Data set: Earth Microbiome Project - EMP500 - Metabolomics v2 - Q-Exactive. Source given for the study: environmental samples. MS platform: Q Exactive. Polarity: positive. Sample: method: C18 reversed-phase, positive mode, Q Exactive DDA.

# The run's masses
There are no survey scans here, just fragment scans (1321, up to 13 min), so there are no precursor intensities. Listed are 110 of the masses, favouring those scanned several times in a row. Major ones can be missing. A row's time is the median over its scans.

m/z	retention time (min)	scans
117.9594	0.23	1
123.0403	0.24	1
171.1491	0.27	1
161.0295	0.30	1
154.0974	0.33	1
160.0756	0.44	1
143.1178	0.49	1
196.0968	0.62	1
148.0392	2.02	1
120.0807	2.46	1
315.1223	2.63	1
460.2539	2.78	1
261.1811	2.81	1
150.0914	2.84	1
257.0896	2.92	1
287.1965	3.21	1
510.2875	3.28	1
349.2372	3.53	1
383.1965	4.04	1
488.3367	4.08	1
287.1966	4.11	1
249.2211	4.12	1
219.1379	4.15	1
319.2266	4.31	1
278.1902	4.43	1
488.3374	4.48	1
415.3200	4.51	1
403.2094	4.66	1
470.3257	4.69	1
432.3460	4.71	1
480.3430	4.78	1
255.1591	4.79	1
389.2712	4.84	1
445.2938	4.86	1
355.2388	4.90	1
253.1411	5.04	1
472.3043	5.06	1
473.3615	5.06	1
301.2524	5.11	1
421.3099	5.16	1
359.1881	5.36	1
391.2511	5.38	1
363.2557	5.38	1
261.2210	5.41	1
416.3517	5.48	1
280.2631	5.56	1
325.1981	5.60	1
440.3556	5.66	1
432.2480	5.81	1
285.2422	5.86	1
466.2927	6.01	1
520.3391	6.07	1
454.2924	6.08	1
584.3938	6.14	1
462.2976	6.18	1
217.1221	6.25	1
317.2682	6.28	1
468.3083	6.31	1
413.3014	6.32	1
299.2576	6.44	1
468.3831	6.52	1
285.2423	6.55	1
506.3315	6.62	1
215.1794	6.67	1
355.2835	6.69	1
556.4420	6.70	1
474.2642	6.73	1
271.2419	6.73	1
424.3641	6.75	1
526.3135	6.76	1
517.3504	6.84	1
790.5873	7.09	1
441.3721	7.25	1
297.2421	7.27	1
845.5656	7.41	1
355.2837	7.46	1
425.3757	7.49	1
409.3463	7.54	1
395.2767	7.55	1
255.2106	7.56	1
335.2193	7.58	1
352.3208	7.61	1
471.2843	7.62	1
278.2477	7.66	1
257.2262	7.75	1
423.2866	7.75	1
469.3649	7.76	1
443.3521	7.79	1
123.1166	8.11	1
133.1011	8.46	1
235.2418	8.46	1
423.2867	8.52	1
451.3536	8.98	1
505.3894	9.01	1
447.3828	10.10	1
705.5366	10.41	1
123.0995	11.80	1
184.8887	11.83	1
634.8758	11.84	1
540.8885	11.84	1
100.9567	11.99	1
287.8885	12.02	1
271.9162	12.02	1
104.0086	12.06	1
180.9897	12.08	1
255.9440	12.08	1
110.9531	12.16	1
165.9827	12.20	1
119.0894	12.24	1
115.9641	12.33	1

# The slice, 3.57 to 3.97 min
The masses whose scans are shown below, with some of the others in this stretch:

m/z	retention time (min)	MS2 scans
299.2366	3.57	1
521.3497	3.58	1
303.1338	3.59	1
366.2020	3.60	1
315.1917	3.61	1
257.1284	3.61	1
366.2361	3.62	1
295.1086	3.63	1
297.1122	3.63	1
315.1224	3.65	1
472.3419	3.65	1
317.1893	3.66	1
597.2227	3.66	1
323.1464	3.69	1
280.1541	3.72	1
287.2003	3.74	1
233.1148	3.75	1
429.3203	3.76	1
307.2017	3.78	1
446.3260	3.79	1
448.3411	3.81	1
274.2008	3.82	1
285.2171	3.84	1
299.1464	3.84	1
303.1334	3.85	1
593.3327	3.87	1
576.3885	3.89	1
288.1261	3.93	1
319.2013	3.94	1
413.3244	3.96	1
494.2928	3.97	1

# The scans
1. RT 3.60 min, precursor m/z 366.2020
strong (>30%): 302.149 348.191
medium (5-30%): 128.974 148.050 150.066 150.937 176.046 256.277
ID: Likely formula C18H27N3O5 ([M+H]+, ion C18H28N3O5+).
Assigned peaks:
m/z 148.050 C7H6N3O+
m/z 150.066 C7H8N3O+
m/z 176.046 C8H6N3O2+ loss of C10H22O3
m/z 302.149 C16H20N3O3+
m/z 348.191 C18H26N3O4+ loss of H2O

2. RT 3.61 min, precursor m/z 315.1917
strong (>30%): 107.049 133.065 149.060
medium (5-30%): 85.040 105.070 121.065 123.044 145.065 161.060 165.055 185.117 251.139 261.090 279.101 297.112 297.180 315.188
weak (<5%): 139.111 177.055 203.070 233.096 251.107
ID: Ion formula probably C15H27N2O5+. This spectrum alone may not be enough to confirm it.
Assigned peaks:
m/z 85.040 C3H5N2O+
m/z 105.070 C8H9+
m/z 107.049 C7H7O+
m/z 121.065 C8H9O+ loss of C7H18N2O4
m/z 123.044 C7H7O2+ loss of C8H20N2O3
m/z 133.065 C9H9O+
m/z 139.111 C9H15O+ loss of C6H12N2O4
m/z 145.065 C10H9O+
m/z 149.060 C9H9O2+
m/z 161.060 C10H9O2+
m/z 165.055 C9H9O3+
m/z 185.117 C10H17O3+ loss of C5H10N2O2
m/z 251.139 C13H19N2O3+
m/z 297.180 C15H25N2O4+ loss of H2O
m/z 315.188 C15H27N2O5+ (precursor)

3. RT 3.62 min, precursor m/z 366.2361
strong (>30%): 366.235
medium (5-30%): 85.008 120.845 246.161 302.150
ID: The ion is C17H33N3NaO4+. Another ion of the same compound would help confirm this.

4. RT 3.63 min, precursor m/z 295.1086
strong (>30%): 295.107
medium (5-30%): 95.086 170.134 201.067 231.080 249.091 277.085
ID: The ion is C12H20N2NaO3S+. Another ion of the same compound would help confirm this.

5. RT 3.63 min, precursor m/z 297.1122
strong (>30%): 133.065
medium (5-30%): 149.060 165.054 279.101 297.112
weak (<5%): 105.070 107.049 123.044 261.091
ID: Level 3: related to the [M+H-H2O]+ ion of Enterolactone, O=C1OCC(Cc2cccc(O)c2)C1Cc1cccc(O)c1, with +O (+15.9949 Da). That gives C18H17O4+. Most simply an extra oxygen (hydroxylated or oxidized form), position undetermined.
Assigned peaks:
m/z 105.070 C8H9+ loss of C10H8O4
m/z 107.049 C7H7O+ loss of C11H10O3
m/z 123.044 C7H7O2+ loss of C11H10O2
m/z 133.065 C9H9O+ loss of C9H8O3
m/z 149.060 C9H9O2+ loss of C9H8O2
m/z 165.054 C9H9O3+ loss of C9H8O
m/z 261.091 C18H13O2+ loss of 2 H2O
m/z 279.101 C18H15O3+ loss of H2O
m/z 297.112 C18H17O4+ (precursor)

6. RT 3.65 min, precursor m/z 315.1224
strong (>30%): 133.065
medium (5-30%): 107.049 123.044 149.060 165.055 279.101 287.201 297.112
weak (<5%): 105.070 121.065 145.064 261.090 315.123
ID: Likely formula C18H18O5 ([M+H]+, ion C18H19O5+). Likely class: Furanoid lignans.
Structure candidates for C18H18O5 [M+H]+, most likely first:
5-Hydroxyenterolactone, O=C1OCC(Cc2cccc(O)c2)C1Cc1cc(O)cc(O)c1 0.26
4'-Hydroxyenterolactone, O=C1OCC(Cc2ccc(O)c(O)c2)C1Cc1cccc(O)c1 0.10
4-Hydroxyenterolactone, O=C1OCC(Cc2cccc(O)c2)C1Cc1ccc(O)c(O)c1 0.08
6'-Hydroxyenterolactone, O=C1OCC(Cc2cc(O)ccc2O)C1Cc1cccc(O)c1 0.04
6-Hydroxyenterolactone, O=C1OCC(Cc2cccc(O)c2)C1Cc1cc(O)ccc1O 0.04
none of these 0.48
Assigned peaks:
m/z 105.070 C8H9+
m/z 107.049 C7H7O+
m/z 123.044 C7H7O2+ loss of C11H12O3
m/z 133.065 C9H9O+ loss of C9H10O4
m/z 145.064 C10H9O+ loss of C8H10O4
m/z 149.060 C9H9O2+ loss of C9H10O3
m/z 165.055 C9H9O3+ loss of C9H10O2
m/z 279.101 C18H15O3+ loss of 2 H2O
m/z 297.112 C18H17O4+ loss of H2O
m/z 315.123 C18H19O5+ (precursor)

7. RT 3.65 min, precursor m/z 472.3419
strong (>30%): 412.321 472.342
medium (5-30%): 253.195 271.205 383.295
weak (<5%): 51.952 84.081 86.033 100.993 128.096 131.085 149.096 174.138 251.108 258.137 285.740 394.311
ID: The ion is C29H46NO4+. Likely class: Steroids and steroid derivatives.
Assigned peaks:
m/z 84.081 C5H10N+
m/z 131.085 C10H11+
m/z 149.096 C10H13O+
m/z 253.195 C19H25+
m/z 271.205 C19H27O+
m/z 383.295 C26H39O2+ loss of C3H7NO2
m/z 412.321 C27H42NO2+ loss of C2H4O2
m/z 472.342 C29H46NO4+ (precursor)

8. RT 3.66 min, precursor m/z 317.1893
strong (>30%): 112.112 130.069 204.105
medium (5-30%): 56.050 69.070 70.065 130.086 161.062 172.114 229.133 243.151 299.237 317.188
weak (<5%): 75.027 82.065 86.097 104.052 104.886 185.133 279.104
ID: Formula candidates: C15H29N2O3S+ 0.80. Top candidate: [M+H]+ of C15H28N2O3S. Assuming C15H29N2O3S+: assigned ions: 243.151 C12H23N2OS+, 204.105 C9H18NO2S+, 161.062 C7H13O2S+, 130.086 C6H12NO2+, 130.069 C6H12NS+, 112.112 C7H14N+, 86.097 C5H12N+, 82.065 C5H8N+, 75.027 C3H7S+, 70.065 C4H8N+, 69.070 C5H9+, 56.050 C3H6N+.

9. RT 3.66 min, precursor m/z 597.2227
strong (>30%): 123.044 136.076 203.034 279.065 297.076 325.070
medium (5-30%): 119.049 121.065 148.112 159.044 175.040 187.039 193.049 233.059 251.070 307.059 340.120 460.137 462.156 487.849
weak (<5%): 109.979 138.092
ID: Likely formula C34H32N2O8 ([M+H]+, ion C34H33N2O8+).
Structure candidates for C34H32N2O8 [M+H]+, most likely first:
O=C(C=Cc1cc(O)c2c(c1)C(C(=O)NCCc1ccc(O)cc1)C(c1ccc(O)c(O)c1)O2)NCCc1ccc(O)cc1 0.06
Cannabisin B, O=C(NCCc1ccc(O)cc1)C1=Cc2cc(O)c(O)cc2C(c2ccc(O)c(O)c2)C1C(=O)NCCc1ccc(O)cc1 0.06
O=C(C=C1c2cc(O)c(O)cc2C(c2ccc(O)c(O)c2)C1C(=O)NCCc1ccc(O)cc1)NCCc1ccc(O)cc1 0.04
none of these 0.84
Assigned peaks:
m/z 119.049 C8H7O+
m/z 121.065 C8H9O+
m/z 123.044 C7H7O2+
m/z 136.076 C8H10NO+
m/z 138.092 C8H12NO+
m/z 148.112 C10H14N+
m/z 159.044 C10H7O2+
m/z 175.040 C10H7O3+
m/z 187.039 C11H7O3+
m/z 193.049 C10H9O4+
m/z 203.034 C11H7O4+
m/z 233.059 C16H9O2+
m/z 251.070 C16H11O3+
m/z 279.065 C17H11O4+
m/z 297.076 C17H13O5+
m/z 325.070 C18H13O6+
m/z 462.156 C26H24NO7+ loss of C8H9NO

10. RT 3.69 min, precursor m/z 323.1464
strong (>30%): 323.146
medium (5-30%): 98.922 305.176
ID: Ion formula probably C15H24NaO6+. Another ion of the same compound would help confirm this.

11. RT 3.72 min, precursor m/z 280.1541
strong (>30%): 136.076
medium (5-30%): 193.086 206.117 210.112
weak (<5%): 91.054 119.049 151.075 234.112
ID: The ion is C15H22NO4+. Likely class: Carboxylic acids and derivatives.
Assigned peaks:
m/z 136.076 C8H10NO+ loss of C7H12O3
m/z 151.075 C9H11O2+ loss of C6H11NO2
m/z 193.086 C11H13O3+ loss of C4H9NO
m/z 206.117 C12H16NO2+ loss of C3H6O2
m/z 210.112 C11H16NO3+ loss of C4H6O

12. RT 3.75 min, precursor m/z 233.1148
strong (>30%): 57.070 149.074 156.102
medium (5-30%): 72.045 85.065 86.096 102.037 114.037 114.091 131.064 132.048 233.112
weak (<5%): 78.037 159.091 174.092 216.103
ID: Fragments with one fitting formula: 156.102 C8H14NO2+, 114.091 C6H12NO+, 86.096 C5H12N+, 85.065 C5H9O+, 72.045 C3H6NO+, 57.070 C4H9+.

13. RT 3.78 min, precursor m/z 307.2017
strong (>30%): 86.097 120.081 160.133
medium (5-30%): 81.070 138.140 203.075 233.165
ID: Likely formula C17H26N2O3 ([M+H]+, ion C17H27N2O3+).
Structure candidates for C17H26N2O3 [M+H]+, most likely first:
CCOC(=O)C(CC(C)C)NC(=O)C(N)Cc1ccccc1 (in silico) 0.20
none of these 0.80
Assigned peaks:
m/z 81.070 C6H9+
m/z 86.097 C5H12N+
m/z 120.081 C8H10N+ loss of C9H17NO3
m/z 160.133 C8H18NO2+ loss of C9H9NO
m/z 233.165 C14H21N2O+ loss of C3H6O2

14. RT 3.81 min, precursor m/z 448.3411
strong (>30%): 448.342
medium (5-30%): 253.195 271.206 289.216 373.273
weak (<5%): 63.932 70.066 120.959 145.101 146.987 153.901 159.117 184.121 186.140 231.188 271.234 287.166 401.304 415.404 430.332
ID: Ion formula probably C27H46NO4+.
Assigned peaks:
m/z 70.066 C4H8N+
m/z 145.101 C11H13+
m/z 159.117 C12H15+
m/z 271.206 C19H27O+ loss of C8H19NO3
m/z 289.216 C19H29O2+ loss of C8H17NO2
m/z 373.273 C24H37O3+ loss of C3H9NO
m/z 401.304 C26H41O3+ loss of CH5NO
m/z 430.332 C27H44NO3+ loss of H2O
m/z 448.342 C27H46NO4+ (precursor)

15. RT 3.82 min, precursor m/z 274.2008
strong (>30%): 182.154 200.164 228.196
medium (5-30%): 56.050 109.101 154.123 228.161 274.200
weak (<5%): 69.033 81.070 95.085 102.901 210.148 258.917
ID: Likely formula C14H27NO4 ([M+H]+, ion C14H28NO4+). Likely class: Carboxylic acids and derivatives.
Assigned peaks:
m/z 56.050 C3H6N+
m/z 95.085 C7H11+ loss of C7H17NO4
m/z 109.101 C8H13+ loss of C6H15NO4
m/z 154.123 C9H16NO+ loss of C5H12O3
m/z 182.154 C11H20NO+ loss of C3H8O3
m/z 200.164 C11H22NO2+ loss of C3H6O2
m/z 228.196 C13H26NO2+ loss of CH2O2
m/z 274.200 C14H28NO4+ (precursor)

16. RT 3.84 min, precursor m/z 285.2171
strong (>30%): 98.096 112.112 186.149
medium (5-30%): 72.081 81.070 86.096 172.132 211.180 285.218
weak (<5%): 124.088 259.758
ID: The ion is C15H29N2O3+.
Assigned peaks:
m/z 72.081 C4H10N+
m/z 81.070 C6H9+
m/z 86.096 C5H12N+ loss of C10H17NO3
m/z 98.096 C6H12N+ loss of C9H17NO3
m/z 112.112 C7H14N+ loss of C8H15NO3
m/z 172.132 C9H18NO2+ loss of C6H11NO
m/z 186.149 C10H20NO2+ loss of C5H9NO
m/z 211.180 C12H23N2O+ loss of C3H6O2
m/z 285.218 C15H29N2O3+ (precursor)

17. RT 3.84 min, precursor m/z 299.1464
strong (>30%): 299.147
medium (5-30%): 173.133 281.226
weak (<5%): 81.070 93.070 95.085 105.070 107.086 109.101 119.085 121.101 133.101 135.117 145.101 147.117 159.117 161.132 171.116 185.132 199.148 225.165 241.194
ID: Fragments with one fitting formula: 173.133 C13H17+, 161.132 C12H17+, 159.117 C12H15+, 147.117 C11H15+, 145.101 C11H13+, 135.117 C10H15+, 133.101 C10H13+, 119.085 C9H11+, 109.101 C8H13+, 107.086 C8H11+, 105.070 C8H9+, 95.085 C7H11+, 93.070 C7H9+, 81.070 C6H9+.

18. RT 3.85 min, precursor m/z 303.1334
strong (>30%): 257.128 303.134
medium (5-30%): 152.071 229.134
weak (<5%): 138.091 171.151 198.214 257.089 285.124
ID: Likely formula C16H18N2O4 ([M+H]+, ion C16H19N2O4+).
Structure candidates for C16H18N2O4 [M+H]+, most likely first:
C=CC1=C(C)C(=CC2=C(C)C(CCC(=O)O)C(=O)N2)NC1=O 0.10
CCC1=C(C)C(=O)NC1=CC1=NC(=O)C(CCC(=O)O)=C1C (in silico) 0.07
none of these 0.83
Assigned peaks:
m/z 152.071 C8H10NO2+ loss of C8H9NO2
m/z 229.134 C14H17N2O+ loss of C2H2O3
m/z 257.128 C15H17N2O2+ loss of CH2O2
m/z 303.134 C16H19N2O4+ (precursor)

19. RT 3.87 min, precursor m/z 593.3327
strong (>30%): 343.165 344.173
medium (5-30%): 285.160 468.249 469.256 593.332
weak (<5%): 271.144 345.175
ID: Likely formula C33H44N4O6 ([M+H]+, ion C33H45N4O6+). Likely class: Tetrapyrroles and derivatives.
Structure candidates for C33H44N4O6 [M+H]+, most likely first:
CCC1=C(C)C(Cc2[nH]c(C=C3N=C(CC4NC(=O)C(C)C4CC)C(C)=C3CCC(=O)O)c(CCC(=O)O)c2C)NC1=O (in silico) 0.16
none of these 0.84
Assigned peaks:
m/z 285.160 C17H21N2O2+
m/z 343.165 C19H23N2O4+
m/z 344.173 C19H24N2O4+•
m/z 468.249 C26H34N3O5+ loss of C7H11NO
m/z 593.332 C33H45N4O6+ (precursor)

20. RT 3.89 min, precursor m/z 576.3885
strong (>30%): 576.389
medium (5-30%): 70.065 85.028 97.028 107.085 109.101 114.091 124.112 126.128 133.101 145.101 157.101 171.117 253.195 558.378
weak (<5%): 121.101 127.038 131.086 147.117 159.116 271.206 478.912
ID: The ion is C33H54NO7+. Likely class: Steroids and steroid derivatives.
Assigned peaks:
m/z 70.065 C4H8N+
m/z 85.028 C4H5O2+
m/z 97.028 C5H5O2+
m/z 107.085 C8H11+
m/z 109.101 C8H13+
m/z 114.091 C6H12NO+
m/z 124.112 C8H14N+
m/z 126.128 C8H16N+
m/z 127.038 C6H7O3+
m/z 131.086 C10H11+
m/z 133.101 C10H13+
m/z 145.101 C11H13+
m/z 147.117 C11H15+
m/z 157.101 C12H13+
m/z 159.116 C12H15+
m/z 171.117 C13H15+
m/z 253.195 C19H25+
m/z 271.206 C19H27O+
m/z 558.378 C33H52NO6+ loss of H2O
m/z 576.389 C33H54NO7+ (precursor)

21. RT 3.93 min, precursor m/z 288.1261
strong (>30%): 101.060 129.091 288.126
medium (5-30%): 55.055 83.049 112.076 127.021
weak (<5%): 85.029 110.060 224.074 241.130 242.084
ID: Formula candidates: C13H22NO4S+ 0.88. Top candidate: [M+H]+ of C13H21NO4S. Assuming C13H22NO4S+: assigned product ions: 242.084 C11H16NO3S+, 129.091 C7H13O2+, 127.021 C6H7OS+, 112.076 C6H10NO+, 101.060 C5H9O2+, 83.049 C5H7O+, 55.055 C4H7+.

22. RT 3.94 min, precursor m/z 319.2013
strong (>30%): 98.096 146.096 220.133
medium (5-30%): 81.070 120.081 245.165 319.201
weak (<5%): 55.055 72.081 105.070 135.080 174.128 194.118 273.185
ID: Likely formula C18H26N2O3 ([M+H]+, ion C18H27N2O3+).
Assigned peaks:
m/z 81.070 C6H9+
m/z 98.096 C6H12N+
m/z 120.081 C8H10N+ loss of C10H17NO3
m/z 146.096 C10H12N+ loss of C8H15NO3
m/z 220.133 C13H18NO2+ loss of C5H9NO
m/z 245.165 C15H21N2O+ loss of C3H6O2
m/z 319.201 C18H27N2O3+ (precursor)

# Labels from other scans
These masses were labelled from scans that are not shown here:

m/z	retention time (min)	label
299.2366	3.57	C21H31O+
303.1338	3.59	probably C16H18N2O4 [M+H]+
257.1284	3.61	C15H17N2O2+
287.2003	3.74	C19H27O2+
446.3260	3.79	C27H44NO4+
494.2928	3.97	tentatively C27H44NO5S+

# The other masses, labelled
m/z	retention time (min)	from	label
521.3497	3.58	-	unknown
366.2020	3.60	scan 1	probably C18H27N3O5 [M+H]+
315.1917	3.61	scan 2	tentatively C15H27N2O5+
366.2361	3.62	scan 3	probably C17H33N3NaO4+
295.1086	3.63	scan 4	probably C12H20N2NaO3S+
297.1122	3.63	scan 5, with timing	probably [M+H-H2O]+ of the molecule that gives 315.1224 (C18H18O5)
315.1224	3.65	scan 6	probably C18H18O5 [M+H]+
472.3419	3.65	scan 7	C29H46NO4+
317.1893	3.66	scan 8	unknown
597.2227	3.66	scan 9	probably C34H32N2O8 [M+H]+
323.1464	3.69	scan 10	tentatively C15H24NaO6+
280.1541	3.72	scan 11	C15H22NO4+
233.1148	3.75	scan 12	unknown
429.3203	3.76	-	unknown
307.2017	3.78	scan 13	probably C17H26N2O3 [M+H]+
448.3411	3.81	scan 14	tentatively C27H46NO4+
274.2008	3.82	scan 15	probably C14H27NO4 [M+H]+
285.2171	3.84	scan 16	C15H29N2O3+
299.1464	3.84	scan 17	unknown
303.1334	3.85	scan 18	probably C16H18N2O4 [M+H]+
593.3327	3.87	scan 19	probably C33H44N4O6 [M+H]+
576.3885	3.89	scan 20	C33H54NO7+
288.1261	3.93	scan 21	unknown
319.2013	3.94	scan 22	probably C18H26N2O3 [M+H]+
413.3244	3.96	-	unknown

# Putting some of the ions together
- At 3.65 min, 2 masses probably come from one molecule, C18H18O5: 315.1224 [M+H]+ and 297.1122 [M+H-H2O]+.